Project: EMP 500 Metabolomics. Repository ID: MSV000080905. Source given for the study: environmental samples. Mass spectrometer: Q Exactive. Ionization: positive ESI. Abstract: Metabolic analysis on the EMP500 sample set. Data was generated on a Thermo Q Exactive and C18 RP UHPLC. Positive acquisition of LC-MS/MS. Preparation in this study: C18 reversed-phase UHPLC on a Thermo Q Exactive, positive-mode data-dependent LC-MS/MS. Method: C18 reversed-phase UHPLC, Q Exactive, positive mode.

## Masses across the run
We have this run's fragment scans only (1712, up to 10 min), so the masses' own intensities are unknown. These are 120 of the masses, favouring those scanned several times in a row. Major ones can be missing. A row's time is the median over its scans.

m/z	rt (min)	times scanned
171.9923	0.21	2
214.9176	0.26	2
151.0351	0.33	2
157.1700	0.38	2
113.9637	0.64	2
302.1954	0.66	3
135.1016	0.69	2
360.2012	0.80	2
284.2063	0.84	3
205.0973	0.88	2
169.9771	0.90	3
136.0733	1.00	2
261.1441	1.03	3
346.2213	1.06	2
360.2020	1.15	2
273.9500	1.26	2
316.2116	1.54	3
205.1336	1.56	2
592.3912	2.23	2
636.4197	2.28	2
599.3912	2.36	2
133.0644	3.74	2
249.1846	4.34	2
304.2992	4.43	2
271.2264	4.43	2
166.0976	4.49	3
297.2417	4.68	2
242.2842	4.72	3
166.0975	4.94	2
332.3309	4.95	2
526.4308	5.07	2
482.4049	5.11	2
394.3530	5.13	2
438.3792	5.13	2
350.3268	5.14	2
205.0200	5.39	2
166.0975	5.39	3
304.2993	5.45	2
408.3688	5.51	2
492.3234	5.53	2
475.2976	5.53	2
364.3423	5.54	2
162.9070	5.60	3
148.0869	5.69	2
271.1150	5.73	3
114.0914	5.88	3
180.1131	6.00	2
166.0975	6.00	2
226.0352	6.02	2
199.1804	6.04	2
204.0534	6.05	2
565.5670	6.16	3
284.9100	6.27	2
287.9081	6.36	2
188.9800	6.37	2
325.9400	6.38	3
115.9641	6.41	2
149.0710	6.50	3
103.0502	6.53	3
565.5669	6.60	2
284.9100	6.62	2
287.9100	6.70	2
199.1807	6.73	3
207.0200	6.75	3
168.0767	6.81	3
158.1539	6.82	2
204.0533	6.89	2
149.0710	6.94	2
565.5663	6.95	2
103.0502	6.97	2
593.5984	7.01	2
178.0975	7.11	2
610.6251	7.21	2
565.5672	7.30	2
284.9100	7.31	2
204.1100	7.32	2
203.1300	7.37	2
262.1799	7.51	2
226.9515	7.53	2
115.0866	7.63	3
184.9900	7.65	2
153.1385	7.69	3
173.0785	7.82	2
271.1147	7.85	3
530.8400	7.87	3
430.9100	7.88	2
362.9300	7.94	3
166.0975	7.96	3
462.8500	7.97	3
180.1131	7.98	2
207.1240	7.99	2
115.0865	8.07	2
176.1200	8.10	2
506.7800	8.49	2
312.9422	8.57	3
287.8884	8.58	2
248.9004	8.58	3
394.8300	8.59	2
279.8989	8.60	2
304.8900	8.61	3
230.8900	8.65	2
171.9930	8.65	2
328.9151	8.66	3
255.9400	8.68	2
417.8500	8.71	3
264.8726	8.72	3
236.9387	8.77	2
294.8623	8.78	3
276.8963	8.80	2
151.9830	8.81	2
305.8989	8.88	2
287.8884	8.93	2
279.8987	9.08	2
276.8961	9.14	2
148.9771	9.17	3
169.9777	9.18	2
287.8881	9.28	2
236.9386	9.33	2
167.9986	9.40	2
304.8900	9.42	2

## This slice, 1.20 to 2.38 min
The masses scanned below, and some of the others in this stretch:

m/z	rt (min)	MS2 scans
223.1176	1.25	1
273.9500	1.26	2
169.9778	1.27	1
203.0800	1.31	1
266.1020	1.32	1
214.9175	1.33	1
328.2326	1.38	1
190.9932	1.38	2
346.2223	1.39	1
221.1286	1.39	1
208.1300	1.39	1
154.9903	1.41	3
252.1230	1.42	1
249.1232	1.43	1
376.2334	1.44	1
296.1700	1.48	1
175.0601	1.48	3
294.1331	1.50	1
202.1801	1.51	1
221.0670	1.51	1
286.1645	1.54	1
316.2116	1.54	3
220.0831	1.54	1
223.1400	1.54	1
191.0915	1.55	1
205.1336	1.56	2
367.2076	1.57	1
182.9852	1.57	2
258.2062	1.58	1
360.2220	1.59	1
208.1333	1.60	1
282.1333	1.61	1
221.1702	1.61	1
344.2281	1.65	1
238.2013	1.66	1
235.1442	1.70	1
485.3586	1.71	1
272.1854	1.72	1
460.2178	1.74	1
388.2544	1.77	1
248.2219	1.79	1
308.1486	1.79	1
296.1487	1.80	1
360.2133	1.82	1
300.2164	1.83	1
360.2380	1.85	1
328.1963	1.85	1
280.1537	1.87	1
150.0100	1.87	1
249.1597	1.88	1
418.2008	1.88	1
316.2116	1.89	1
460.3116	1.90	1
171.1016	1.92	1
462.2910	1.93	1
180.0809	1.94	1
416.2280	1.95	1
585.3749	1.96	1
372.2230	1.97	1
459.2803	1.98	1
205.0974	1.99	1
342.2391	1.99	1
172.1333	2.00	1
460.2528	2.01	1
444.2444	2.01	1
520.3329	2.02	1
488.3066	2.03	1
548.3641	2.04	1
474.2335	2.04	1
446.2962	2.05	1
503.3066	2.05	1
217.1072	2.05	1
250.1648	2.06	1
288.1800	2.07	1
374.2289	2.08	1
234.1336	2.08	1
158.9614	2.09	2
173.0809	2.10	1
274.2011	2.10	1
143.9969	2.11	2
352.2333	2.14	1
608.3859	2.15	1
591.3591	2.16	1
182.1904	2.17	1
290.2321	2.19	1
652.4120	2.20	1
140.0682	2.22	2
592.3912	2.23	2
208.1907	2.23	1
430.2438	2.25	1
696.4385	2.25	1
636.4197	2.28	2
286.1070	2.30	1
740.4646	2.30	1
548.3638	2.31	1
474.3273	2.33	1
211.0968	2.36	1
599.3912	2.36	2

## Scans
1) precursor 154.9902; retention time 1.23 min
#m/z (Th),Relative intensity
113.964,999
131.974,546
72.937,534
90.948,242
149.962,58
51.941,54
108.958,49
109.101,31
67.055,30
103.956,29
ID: Likely inorganic or metal-containing ion. (p = 0.80)

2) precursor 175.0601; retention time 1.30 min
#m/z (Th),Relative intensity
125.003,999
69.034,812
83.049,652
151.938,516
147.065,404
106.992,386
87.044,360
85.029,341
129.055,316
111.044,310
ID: Composition C7H11O5+; not identified further. (p = 0.99).
Peak assignments:
- 69.034 C4H5O+
- 83.049 C5H7O+
- 85.029 C4H5O2+
- 87.044 C4H7O2+
- 111.044 C6H7O2+
- 129.055 C6H9O3+
- 147.065 C6H11O4+
Chance of each structure:
- O=COC1COC2C(O)COC12 as [M+H]+ (0.29)
- O=COC(CO)C1OCC(O)C1O as [M+H-H2O]+ (0.06)
- [2-(3,4-dihydroxyoxolan-2-yl)-2-hydroxyethyl] formate, O=COCC(O)C1OCC(O)C1O as [M+H-H2O]+ (0.03)
- other (0.62)

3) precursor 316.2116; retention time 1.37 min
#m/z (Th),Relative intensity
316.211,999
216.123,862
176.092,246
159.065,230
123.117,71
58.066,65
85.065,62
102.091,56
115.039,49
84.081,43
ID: Tentatively COC(=O)CCC(=O)OCCN1C(C)(C)CC(O)CC1(C)C (C16H29NO5, [M+H]+). (p = 0.65).
Peak assignments:
- 58.066 C3H8N+
- 84.081 C5H10N+
- 85.065 C5H9O+
- 102.091 C5H12NO+
- 115.039 C5H7O3+
- 123.117 C9H15+
- 159.065 C7H11O4+
- 176.092 C7H14NO4+
- 216.123 C10H18NO4+
- 316.211 precursor
Chance of each structure for C16H29NO5 [M+H]+:
- COC(=O)CCC(=O)OCCN1C(C)(C)CC(O)CC1(C)C (0.65)
- C=C(CC(=O)OC)OOCCN1C(C)(C)CC(O)CC1(C)C (0.06)
- COC(=O)CCC(=O)OCCN1C(C)(C)CCC(O)C1(C)C (0.03)
- other (0.26)

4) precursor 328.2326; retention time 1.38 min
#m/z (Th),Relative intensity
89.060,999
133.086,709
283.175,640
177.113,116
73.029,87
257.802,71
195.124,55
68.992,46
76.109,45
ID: Tentatively CCOCCOCCOCCOCCOCCOCCO (C14H30O7, [M+NH4]+). (p = 0.62).
Peak assignments:
- 73.029 C3H5O2+
- 89.060 C4H9O2+
- 133.086 C6H13O3+
- 177.113 C8H17O4+
- 195.124 C8H19O5+
- 283.175 C12H27O7+
Chance of each structure for C14H30O7 [M+NH4]+:
- CCOCCOCCOCCOCCOCCOCCO (0.62)
- other (0.38)

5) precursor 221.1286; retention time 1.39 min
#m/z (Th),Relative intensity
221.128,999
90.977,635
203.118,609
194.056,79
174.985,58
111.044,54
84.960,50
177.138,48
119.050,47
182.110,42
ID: Tentative composition C12H17N2O2+.

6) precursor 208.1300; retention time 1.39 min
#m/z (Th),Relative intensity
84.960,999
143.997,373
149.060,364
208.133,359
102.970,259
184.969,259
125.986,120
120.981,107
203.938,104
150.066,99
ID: Tentative composition C10H19NNaO2+. Another ion of the same compound would help confirm this. Much of the strong signal is not assigned to this ion.

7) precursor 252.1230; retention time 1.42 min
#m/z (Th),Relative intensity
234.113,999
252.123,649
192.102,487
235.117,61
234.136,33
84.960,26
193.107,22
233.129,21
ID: Ion C13H18NO4+, likely [M+H]+ of C13H17NO4; structure open. (p = 0.90).
Peak assignments:
- 192.102 C11H14NO2+
- 234.113 C13H16NO3+
- 252.123 precursor
Chance of each structure for C13H17NO4 [M+H]+:
- methyl 2-hydroxy-2-(3-morpholin-4-ylphenyl)acetate, COC(=O)C(O)c1cccc(N2CCOCC2)c1 (0.05)
- methyl 2-hydroxy-2-(2-morpholin-4-ylphenyl)acetate, COC(=O)C(O)c1ccccc1N1CCOCC1 (0.05)
- other (0.90)

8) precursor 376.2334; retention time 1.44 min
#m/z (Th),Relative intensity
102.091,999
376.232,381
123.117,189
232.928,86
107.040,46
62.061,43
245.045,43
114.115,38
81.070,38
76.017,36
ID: Tentative composition C18H34NO7+. (p = 0.58).
Peak assignments:
- 62.061 C2H8NO+
- 102.091 C5H12NO+
- 123.117 C9H15+
- 376.232 precursor

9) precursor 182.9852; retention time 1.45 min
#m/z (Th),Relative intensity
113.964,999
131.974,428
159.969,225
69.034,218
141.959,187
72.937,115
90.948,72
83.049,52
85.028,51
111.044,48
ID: Likely inorganic or metal-containing ion. (p = 0.80)

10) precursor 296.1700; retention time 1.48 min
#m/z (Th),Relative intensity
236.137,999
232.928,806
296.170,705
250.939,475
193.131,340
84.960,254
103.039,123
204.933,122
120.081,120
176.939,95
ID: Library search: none. No formula scored well. Low-mass fragments fit 120.081 C8H10N+, 103.039 C4H7O3+.

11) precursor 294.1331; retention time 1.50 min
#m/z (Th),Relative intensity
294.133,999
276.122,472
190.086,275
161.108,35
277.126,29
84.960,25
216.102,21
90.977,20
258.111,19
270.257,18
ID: Ion C15H20NO5+, likely [M+H]+ of C15H19NO5; structure open. (p = 0.76).
Peak assignments:
- 190.086 C11H12NO2+
- 216.102 C13H14NO2+
- 258.111 C15H16NO3+
- 276.122 C15H18NO4+
- 294.133 precursor
Chance of each structure for C15H19NO5 [M+H]+:
- CCC1Oc2c(OC)cc(CO)cc2N(CC(C)=O)C1=O (0.12)
- COc1cc(CO)cc2c1OC(C)(C)C(=O)N2CC(C)=O (0.04)
- other (0.84)

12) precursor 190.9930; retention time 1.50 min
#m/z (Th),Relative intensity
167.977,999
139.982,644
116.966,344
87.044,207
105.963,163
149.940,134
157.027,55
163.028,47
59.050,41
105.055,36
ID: Likely inorganic or metal-containing ion. (p = 0.80)

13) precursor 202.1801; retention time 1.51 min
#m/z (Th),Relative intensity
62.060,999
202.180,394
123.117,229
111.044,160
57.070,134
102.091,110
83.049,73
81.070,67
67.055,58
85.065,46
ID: [M+H]+ of C11H23NO2, probably 4-Hydroxy-1-(2-hydroxyethyl)-2,2,6,6-tetramethylpiperidine, CC1(C)CC(O)CC(C)(C)N1CCO. (p = 0.84).
Peak assignments:
- 57.070 C4H9+
- 62.060 C2H8NO+
- 67.055 C5H7+
- 81.070 C6H9+
- 83.049 C5H7O+
- 85.065 C5H9O+
- 102.091 C5H12NO+
- 123.117 C9H15+
- 202.180 precursor
Chance of each structure for C11H23NO2 [M+H]+:
- 4-Hydroxy-1-(2-hydroxyethyl)-2,2,6,6-tetramethylpiperidine, CC1(C)CC(O)CC(C)(C)N1CCO (0.84)
- other (0.16)

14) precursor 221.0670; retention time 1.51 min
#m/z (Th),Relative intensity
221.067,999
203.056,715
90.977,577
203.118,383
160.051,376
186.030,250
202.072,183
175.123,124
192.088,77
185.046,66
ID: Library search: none. No formula scored well. Neutral losses: H2O to 203.056, H2O + NH3 to 186.030.

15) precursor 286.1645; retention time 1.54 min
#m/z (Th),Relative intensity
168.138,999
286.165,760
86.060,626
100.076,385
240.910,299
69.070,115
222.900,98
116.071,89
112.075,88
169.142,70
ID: Tentative composition C14H24NO5+. A better scan would help confirm this. (p = 0.85).
Peak assignments:
- 69.070 C5H9+
- 86.060 C4H8NO+
- 100.076 C5H10NO+
- 112.075 C6H10NO+
- 116.071 C5H10NO2+
- 168.138 C10H18NO+
- 286.165 precursor

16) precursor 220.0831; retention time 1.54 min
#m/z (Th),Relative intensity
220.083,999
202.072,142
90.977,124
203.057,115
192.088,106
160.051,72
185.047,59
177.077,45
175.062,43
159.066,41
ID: [M+H]+ of C9H9N5O2; a weak lead is 2-amino-6-propanoyl-3H-pteridin-4-one, CCC(=O)c1cnc2nc(N)[nH]c(=O)c2n1 or something close to it. (p = 0.64).
Peak assignments:
- 159.066 C8H7N4+
- 160.051 C8H6N3O+
- 175.062 C8H7N4O+
- 177.077 C8H9N4O+
- 185.047 C9H5N4O+
- 192.088 C8H10N5O+
- 202.072 C9H8N5O+
- 203.057 C9H7N4O2+
- 220.083 precursor
Chance of each structure for C9H9N5O2 [M+H]+:
- 2-amino-6-propanoyl-3H-pteridin-4-one, CCC(=O)c1cnc2nc(N)[nH]c(=O)c2n1 (0.11)
- other (0.89)

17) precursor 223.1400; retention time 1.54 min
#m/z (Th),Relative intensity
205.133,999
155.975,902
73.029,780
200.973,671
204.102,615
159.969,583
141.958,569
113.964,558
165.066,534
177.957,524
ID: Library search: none. No formula scored well.

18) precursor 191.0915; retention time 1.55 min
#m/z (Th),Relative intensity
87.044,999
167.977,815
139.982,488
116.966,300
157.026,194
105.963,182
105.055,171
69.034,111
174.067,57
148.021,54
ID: Ion C8H15O5+, likely [M+H]+ of C8H14O5; structure open. Much of the strong signal is not assigned to this ion.

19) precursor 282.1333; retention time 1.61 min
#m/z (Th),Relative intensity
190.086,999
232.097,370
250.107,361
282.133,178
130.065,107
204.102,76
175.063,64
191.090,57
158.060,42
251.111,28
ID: Tentative composition C14H20NO5+. (p = 0.77).
Peak assignments:
- 130.065 C9H8N+
- 190.086 C11H12NO2+
- 204.102 C12H14NO2+
- 232.097 C13H14NO3+
- 250.107 C13H16NO4+
- 282.133 precursor

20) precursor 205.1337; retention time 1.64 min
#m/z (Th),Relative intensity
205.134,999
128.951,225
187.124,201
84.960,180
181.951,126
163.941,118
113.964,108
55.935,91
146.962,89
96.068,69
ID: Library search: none. No formula scored well. Neutral losses: H2O to 187.124.

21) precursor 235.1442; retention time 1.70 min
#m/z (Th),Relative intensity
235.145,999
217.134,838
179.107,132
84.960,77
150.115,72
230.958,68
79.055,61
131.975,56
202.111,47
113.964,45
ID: Ion C13H19N2O2+, likely [M+H]+ of C13H18N2O2; structure open. (p = 0.81).
Peak assignments:
- 79.055 C6H7+
- 179.107 C11H15O2+
- 217.134 C13H17N2O+
- 235.145 precursor

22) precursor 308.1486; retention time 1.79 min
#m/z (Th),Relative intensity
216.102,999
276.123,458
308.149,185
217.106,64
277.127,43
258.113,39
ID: Tentative composition C16H22NO5+. (p = 0.77).
Peak assignments:
- 216.102 C13H14NO2+
- 276.123 C15H18NO4+
- 308.149 precursor
Chance of each structure for C16H21NO5 [M+H]+:
- COC1CC(NC(C)=O)C2OC(c3ccccc3)OCC2O1 (0.14)
- COC1OC2COC(c3ccccc3)OC2CC1NC(C)=O (0.05)
- other (0.81)

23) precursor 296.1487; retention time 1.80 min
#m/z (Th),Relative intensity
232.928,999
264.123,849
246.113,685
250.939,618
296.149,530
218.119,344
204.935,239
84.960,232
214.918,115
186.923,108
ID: Composition C15H22NO5+; not identified further. A better scan would help confirm this. Much of the strong signal is not assigned to this ion.

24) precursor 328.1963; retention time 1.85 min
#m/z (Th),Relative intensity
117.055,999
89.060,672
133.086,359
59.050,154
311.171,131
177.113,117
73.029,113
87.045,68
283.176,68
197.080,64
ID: Ion C13H30NO8+, likely [M+NH4]+ of C13H26O8; structure open. (p = 0.99).
Peak assignments:
- 59.050 C3H7O+
- 73.029 C3H5O2+
- 87.045 C4H7O2+
- 89.060 C4H9O2+
- 117.055 C5H9O3+
- 133.086 C6H13O3+
- 177.113 C8H17O4+
- 283.176 C12H27O7+
- 311.171 C13H27O8+
Chance of each structure for C13H26O8 [M+NH4]+:
- O=COCCOCCOCCOCCOCCOCCO (0.45)
- COC(=O)COCCOCCOCCOCCOCCO (0.11)
- other (0.44)

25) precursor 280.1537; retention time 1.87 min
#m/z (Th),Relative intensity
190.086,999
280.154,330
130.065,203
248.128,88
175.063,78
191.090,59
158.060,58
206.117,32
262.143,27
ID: Tentative composition C15H22NO4+. (p = 0.87).
Peak assignments:
- 130.065 C9H8N+
- 190.086 C11H12NO2+
- 248.128 C14H18NO3+
- 280.154 precursor

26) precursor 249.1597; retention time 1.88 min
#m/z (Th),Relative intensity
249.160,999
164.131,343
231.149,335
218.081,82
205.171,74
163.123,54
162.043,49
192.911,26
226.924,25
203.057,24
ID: Composition C14H21N2O2+; not identified further. (p = 0.95).
Peak assignments:
- 163.123 C10H15N2+
- 164.131 C10H16N2+•
- 205.171 C13H21N2+
- 231.149 C14H19N2O+
- 249.160 precursor

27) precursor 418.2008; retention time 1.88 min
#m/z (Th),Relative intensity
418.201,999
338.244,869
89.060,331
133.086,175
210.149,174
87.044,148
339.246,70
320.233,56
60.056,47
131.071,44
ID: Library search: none. Ranked ion formulas (unconfirmed): C18H32N3O6S+, score 0.18. Neutral losses: SO3 to 338.244. Low-mass fragments fit 89.060 C4H9O2+, 87.044 C4H7O2+. Commonly read as 89.060 (polyethylene glycol unit), though other structures fit.

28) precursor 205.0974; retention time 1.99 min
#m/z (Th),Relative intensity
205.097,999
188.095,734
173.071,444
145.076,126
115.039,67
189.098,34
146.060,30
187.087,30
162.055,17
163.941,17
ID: Composition C11H13N2O2+; not identified further. (p = 0.99).
Peak assignments:
- 145.076 C9H9N2+
- 146.060 C9H8NO+
- 173.071 C10H9N2O+
- 187.087 C11H11N2O+
- 188.095 C11H12N2O+•
- 205.097 precursor

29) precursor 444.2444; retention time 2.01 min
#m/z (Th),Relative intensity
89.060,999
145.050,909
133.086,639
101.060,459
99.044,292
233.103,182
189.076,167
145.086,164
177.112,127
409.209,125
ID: Ion C18H38NO11+, likely [M+NH4]+ of C18H34O11; structure open. (p = 0.99).
Peak assignments:
- 89.060 C4H9O2+
- 99.044 C5H7O2+
- 101.060 C5H9O2+
- 133.086 C6H13O3+
- 145.050 C6H9O4+
- 145.086 C7H13O3+
- 177.112 C8H17O4+
- 189.076 C8H13O5+
- 233.103 C10H17O6+
- 409.209 C18H33O10+
Chance of each structure for C18H34O11 [M+NH4]+:
- O=C(O)CCC(=O)OCCOCCOCCOCCOCCOCCOCCO (in silico) (0.15)
- other (0.85)

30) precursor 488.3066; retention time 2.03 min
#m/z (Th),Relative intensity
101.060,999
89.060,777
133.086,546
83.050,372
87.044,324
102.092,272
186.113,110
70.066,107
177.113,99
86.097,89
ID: Composition C21H46NO11+; not identified further. (p = 1.00).
Peak assignments:
- 83.050 C5H7O+
- 87.044 C4H7O2+
- 89.060 C4H9O2+
- 101.060 C5H9O2+
- 133.086 C6H13O3+
- 177.113 C8H17O4+
- 186.113 C9H16NO3+

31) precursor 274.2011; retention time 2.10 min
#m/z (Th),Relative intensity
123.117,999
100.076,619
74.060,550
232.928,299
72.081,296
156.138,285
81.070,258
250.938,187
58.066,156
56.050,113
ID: Ion C14H28NO4+, likely [M+H]+ of C14H27NO4; structure open. (p = 0.74).
Peak assignments:
- 56.050 C3H6N+
- 58.066 C3H8N+
- 72.081 C4H10N+
- 74.060 C3H8NO+
- 81.070 C6H9+
- 100.076 C5H10NO+
- 123.117 C9H15+
- 156.138 C9H18NO+

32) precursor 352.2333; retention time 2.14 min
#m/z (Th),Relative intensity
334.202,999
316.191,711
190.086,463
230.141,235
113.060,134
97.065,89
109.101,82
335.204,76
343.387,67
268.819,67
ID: Composition C16H34NO7+; not identified further. A better scan would help confirm this.

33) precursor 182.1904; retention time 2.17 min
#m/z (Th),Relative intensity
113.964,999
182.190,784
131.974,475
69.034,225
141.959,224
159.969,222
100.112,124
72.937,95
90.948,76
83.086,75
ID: Tentative composition C12H24N+. Much of the strong signal is not assigned to this ion.

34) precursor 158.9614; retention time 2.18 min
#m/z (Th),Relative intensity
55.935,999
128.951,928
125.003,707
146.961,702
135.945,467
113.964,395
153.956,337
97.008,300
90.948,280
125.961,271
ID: Likely salt cluster ion. (p = 0.80)

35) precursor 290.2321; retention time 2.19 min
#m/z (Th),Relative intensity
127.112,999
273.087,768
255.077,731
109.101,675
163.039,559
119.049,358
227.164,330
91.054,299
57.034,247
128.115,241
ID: Tentative composition C15H32NO4+. (p = 0.61).
Peak assignments:
- 57.034 C3H5O+
- 91.054 C7H7+
- 109.101 C8H13+
- 119.049 C8H7O+
- 127.112 C8H15O+
- 227.164 C13H23O3+

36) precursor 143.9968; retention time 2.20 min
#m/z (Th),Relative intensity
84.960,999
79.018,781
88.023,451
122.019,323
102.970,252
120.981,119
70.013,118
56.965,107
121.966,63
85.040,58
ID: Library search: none. No formula scored well. Low-mass fragments fit 79.018 C5H3O+.

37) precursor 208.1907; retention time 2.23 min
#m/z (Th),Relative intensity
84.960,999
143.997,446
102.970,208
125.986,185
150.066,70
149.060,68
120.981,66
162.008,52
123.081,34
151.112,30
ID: Tentative composition C10H26NO3+. The call may need more than this one scan. Much of the strong signal is not assigned to this ion.

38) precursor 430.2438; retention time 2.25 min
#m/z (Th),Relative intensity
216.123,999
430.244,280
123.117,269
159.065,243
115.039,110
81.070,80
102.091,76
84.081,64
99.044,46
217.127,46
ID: [M+H]+ of C21H35NO8, probably COC(=O)CCC(=O)OCCN1C(C)(C)CC(OC(=O)CCC(=O)OC)CC1(C)C. (p = 0.78). Class: Carboxylic acids and derivatives.
Peak assignments:
- 81.070 C6H9+
- 84.081 C5H10N+ tetrahydropyridinium (piperidine type)
- 99.044 C5H7O2+
- 102.091 C5H12NO+
- 115.039 C5H7O3+
- 123.117 C9H15+
- 159.065 C7H11O4+
- 216.123 C10H18NO4+
- 430.244 precursor
Chance of each structure for C21H35NO8 [M+H]+:
- COC(=O)CCC(=O)OCCN1C(C)(C)CC(OC(=O)CCC(=O)OC)CC1(C)C (0.78)
- other (0.22)

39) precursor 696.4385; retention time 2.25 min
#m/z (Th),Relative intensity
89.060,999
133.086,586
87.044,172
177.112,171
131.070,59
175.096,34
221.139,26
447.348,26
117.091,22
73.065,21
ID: [M+NH4]+ of C30H62O16, probably HO-PEG15-OH, OCCOCCOCCOCCOCCOCCOCCOCCOCCOCCOCCOCCOCCOCCOCCO. (p = 0.89). Class: Organooxygen compounds.
Peak assignments:
- 87.044 C4H7O2+
- 89.060 C4H9O2+
- 131.070 C6H11O3+
- 133.086 C6H13O3+
- 177.112 C8H17O4+
Chance of each structure for C30H62O16 [M+NH4]+:
- HO-PEG15-OH, OCCOCCOCCOCCOCCOCCOCCOCCOCCOCCOCCOCCOCCOCCOCCO (0.89)
- other (0.11)

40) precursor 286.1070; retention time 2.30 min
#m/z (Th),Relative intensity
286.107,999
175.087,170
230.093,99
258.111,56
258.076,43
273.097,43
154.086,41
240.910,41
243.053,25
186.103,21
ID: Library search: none. No formula scored well. Neutral losses: CO to 258.111, C2H4 to 258.076.

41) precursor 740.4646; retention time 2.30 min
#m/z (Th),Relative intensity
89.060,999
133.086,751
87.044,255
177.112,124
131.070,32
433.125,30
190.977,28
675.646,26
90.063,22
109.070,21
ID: [M+NH4]+ of C32H66O17, probably HO-PEG16-OH, OCCOCCOCCOCCOCCOCCOCCOCCOCCOCCOCCOCCOCCOCCOCCOCCO. (p = 0.84).
Peak assignments:
- 87.044 C4H7O2+
- 89.060 C4H9O2+
- 133.086 C6H13O3+
- 177.112 C8H17O4+
Chance of each structure for C32H66O17 [M+NH4]+:
- HO-PEG16-OH, OCCOCCOCCOCCOCCOCCOCCOCCOCCOCCOCCOCCOCCOCCOCCOCCO (0.84)
- other (0.16)

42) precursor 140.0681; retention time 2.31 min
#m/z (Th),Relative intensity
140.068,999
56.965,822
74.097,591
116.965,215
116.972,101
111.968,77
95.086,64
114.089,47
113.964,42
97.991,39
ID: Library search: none. No formula scored well.

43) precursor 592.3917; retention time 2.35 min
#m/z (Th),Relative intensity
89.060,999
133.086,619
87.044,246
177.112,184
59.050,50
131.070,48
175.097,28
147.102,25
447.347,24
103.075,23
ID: Ion C26H58NO13+, likely [M+NH4]+ of C26H54O13; structure open. (p = 0.76). Class: Organooxygen compounds.
Peak assignments:
- 59.050 C3H7O+
- 87.044 C4H7O2+
- 89.060 C4H9O2+
- 131.070 C6H11O3+
- 133.086 C6H13O3+
- 177.112 C8H17O4+
Chance of each structure for C26H54O13 [M+NH4]+:
- CCOCCOCCOCCOCCOCCOCCOCCOCCOCCOCCOCCOCCO (0.43)
- OCCOCCOCCOCCOCCOCCCCOCCOCCOCCOCCOCCOCCO (0.05)
- other (0.52)

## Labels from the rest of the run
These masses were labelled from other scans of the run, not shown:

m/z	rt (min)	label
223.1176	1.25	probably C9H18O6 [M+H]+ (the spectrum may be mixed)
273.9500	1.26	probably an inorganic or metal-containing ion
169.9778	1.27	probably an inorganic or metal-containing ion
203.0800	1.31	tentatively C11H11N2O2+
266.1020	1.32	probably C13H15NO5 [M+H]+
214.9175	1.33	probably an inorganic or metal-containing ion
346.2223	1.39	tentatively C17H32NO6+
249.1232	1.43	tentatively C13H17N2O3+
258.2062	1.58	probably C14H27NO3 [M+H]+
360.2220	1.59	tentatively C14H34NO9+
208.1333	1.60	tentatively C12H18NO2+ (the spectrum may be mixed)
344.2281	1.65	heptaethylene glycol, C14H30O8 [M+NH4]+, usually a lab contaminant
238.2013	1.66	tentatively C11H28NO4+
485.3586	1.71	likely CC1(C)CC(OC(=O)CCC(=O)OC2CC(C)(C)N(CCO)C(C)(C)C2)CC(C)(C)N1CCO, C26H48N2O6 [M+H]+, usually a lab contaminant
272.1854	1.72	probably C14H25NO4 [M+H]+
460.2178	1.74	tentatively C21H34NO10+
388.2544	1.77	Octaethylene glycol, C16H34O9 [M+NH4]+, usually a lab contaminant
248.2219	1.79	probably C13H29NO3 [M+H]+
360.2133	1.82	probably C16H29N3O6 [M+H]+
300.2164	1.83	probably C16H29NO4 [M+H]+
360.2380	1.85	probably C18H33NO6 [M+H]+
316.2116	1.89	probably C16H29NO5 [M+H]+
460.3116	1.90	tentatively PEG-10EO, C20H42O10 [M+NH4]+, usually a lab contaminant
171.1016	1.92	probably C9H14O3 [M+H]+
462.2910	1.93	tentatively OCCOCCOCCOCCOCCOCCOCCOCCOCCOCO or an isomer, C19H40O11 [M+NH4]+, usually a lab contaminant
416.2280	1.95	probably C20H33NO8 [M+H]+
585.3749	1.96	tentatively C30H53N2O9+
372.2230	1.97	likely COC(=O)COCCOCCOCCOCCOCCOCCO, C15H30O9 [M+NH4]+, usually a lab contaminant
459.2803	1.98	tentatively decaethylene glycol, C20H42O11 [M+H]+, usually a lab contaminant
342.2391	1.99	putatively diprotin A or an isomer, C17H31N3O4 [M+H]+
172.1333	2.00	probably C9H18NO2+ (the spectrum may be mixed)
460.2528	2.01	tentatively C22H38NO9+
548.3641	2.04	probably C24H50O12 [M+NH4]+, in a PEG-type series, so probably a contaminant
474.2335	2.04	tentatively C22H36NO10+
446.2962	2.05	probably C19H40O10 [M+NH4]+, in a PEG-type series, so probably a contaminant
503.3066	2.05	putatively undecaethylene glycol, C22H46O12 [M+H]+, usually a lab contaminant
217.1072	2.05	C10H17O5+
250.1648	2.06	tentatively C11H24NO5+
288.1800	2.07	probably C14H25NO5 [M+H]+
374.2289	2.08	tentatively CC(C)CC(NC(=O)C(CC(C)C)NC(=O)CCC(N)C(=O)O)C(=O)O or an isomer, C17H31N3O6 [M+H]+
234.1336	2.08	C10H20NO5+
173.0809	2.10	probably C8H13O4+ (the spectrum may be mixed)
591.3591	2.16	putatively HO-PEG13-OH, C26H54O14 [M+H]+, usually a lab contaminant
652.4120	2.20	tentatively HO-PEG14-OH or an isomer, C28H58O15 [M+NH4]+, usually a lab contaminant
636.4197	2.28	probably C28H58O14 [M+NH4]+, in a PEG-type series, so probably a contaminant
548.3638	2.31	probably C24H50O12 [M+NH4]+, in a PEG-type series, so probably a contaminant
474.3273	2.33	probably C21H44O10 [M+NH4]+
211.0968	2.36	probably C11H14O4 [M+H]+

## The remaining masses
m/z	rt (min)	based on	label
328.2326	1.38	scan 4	tentatively CCOCCOCCOCCOCCOCCOCCO, C14H30O7 [M+NH4]+, usually a lab contaminant
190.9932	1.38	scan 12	probably an inorganic or metal-containing ion
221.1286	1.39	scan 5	tentatively C12H17N2O2+
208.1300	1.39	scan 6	tentatively C10H19NNaO2+ (the spectrum may be mixed)
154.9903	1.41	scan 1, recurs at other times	probably an inorganic or metal-containing ion (perhaps background, or a peak's tail)
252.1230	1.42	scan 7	probably C13H17NO4 [M+H]+
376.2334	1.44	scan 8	tentatively C18H34NO7+
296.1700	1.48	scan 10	no label
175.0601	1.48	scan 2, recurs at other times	C7H11O5+ (perhaps background, or a peak's tail)
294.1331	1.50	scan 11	probably C15H19NO5 [M+H]+
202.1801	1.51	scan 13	likely 4-Hydroxy-1-(2-hydroxyethyl)-2,2,6,6-tetramethylpiperidine, C11H23NO2 [M+H]+, usually a lab contaminant
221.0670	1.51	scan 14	no label
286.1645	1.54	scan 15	tentatively C14H24NO5+
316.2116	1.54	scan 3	tentatively COC(=O)CCC(=O)OCCN1C(C)(C)CC(O)CC1(C)C, C16H29NO5 [M+H]+, usually a lab contaminant
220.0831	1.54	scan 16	tentatively 2-amino-6-propanoyl-3H-pteridin-4-one or an isomer, C9H9N5O2 [M+H]+
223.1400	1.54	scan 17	no label
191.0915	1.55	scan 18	probably C8H14O5 [M+H]+ (the spectrum may be mixed)
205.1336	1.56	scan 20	no label
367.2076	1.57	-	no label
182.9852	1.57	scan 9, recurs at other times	probably an inorganic or metal-containing ion (perhaps background, or a peak's tail)
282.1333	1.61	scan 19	tentatively C14H20NO5+
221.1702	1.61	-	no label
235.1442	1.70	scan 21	probably C13H18N2O2 [M+H]+
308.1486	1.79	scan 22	tentatively C16H22NO5+
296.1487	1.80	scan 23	probably C15H22NO5+ (the spectrum may be mixed)
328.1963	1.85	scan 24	probably C13H26O8 [M+NH4]+
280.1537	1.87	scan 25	tentatively C15H22NO4+
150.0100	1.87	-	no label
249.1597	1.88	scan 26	C14H21N2O2+
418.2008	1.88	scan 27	no label
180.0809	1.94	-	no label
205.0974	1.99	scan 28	C11H13N2O2+
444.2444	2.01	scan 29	probably C18H34O11 [M+NH4]+
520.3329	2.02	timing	probably [M+NH4]+ of the molecule that gives 503.3066 (putatively undecaethylene glycol), usually a lab contaminant
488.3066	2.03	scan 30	C21H46NO11+
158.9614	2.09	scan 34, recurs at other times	probably a salt cluster ion (perhaps background, or a peak's tail)
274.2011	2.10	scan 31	probably C14H27NO4 [M+H]+
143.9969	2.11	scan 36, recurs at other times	no label (perhaps background, or a peak's tail)
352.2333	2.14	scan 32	probably C16H34NO7+
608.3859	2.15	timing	probably [M+NH4]+ of the molecule that gives 591.3591 (putatively HO-PEG13-OH), usually a lab contaminant
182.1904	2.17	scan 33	tentatively C12H24N+ (the spectrum may be mixed)
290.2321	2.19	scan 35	tentatively C15H32NO4+
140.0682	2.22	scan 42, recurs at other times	no label (perhaps background, or a peak's tail)
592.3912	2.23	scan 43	probably C26H54O13 [M+NH4]+, in a PEG-type series, so probably a contaminant
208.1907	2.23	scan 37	tentatively C10H26NO3+ (the spectrum may be mixed)
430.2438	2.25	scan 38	likely COC(=O)CCC(=O)OCCN1C(C)(C)CC(OC(=O)CCC(=O)OC)CC1(C)C, C21H35NO8 [M+H]+, usually a lab contaminant
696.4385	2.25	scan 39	likely HO-PEG15-OH, C30H62O16 [M+NH4]+, usually a lab contaminant
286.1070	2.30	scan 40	no label
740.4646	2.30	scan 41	likely HO-PEG16-OH, C32H66O17 [M+NH4]+, usually a lab contaminant
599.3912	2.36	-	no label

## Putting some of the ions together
- At 2.05 min, 2 masses probably come from one molecule, putatively undecaethylene glycol (C22H46O12), usually a lab contaminant: 503.3066 [M+H]+ and 520.3329 [M+NH4]+.
- At 2.16 min, 2 masses probably come from one molecule, putatively HO-PEG13-OH (C26H54O14), usually a lab contaminant: 591.3591 [M+H]+ and 608.3859 [M+NH4]+.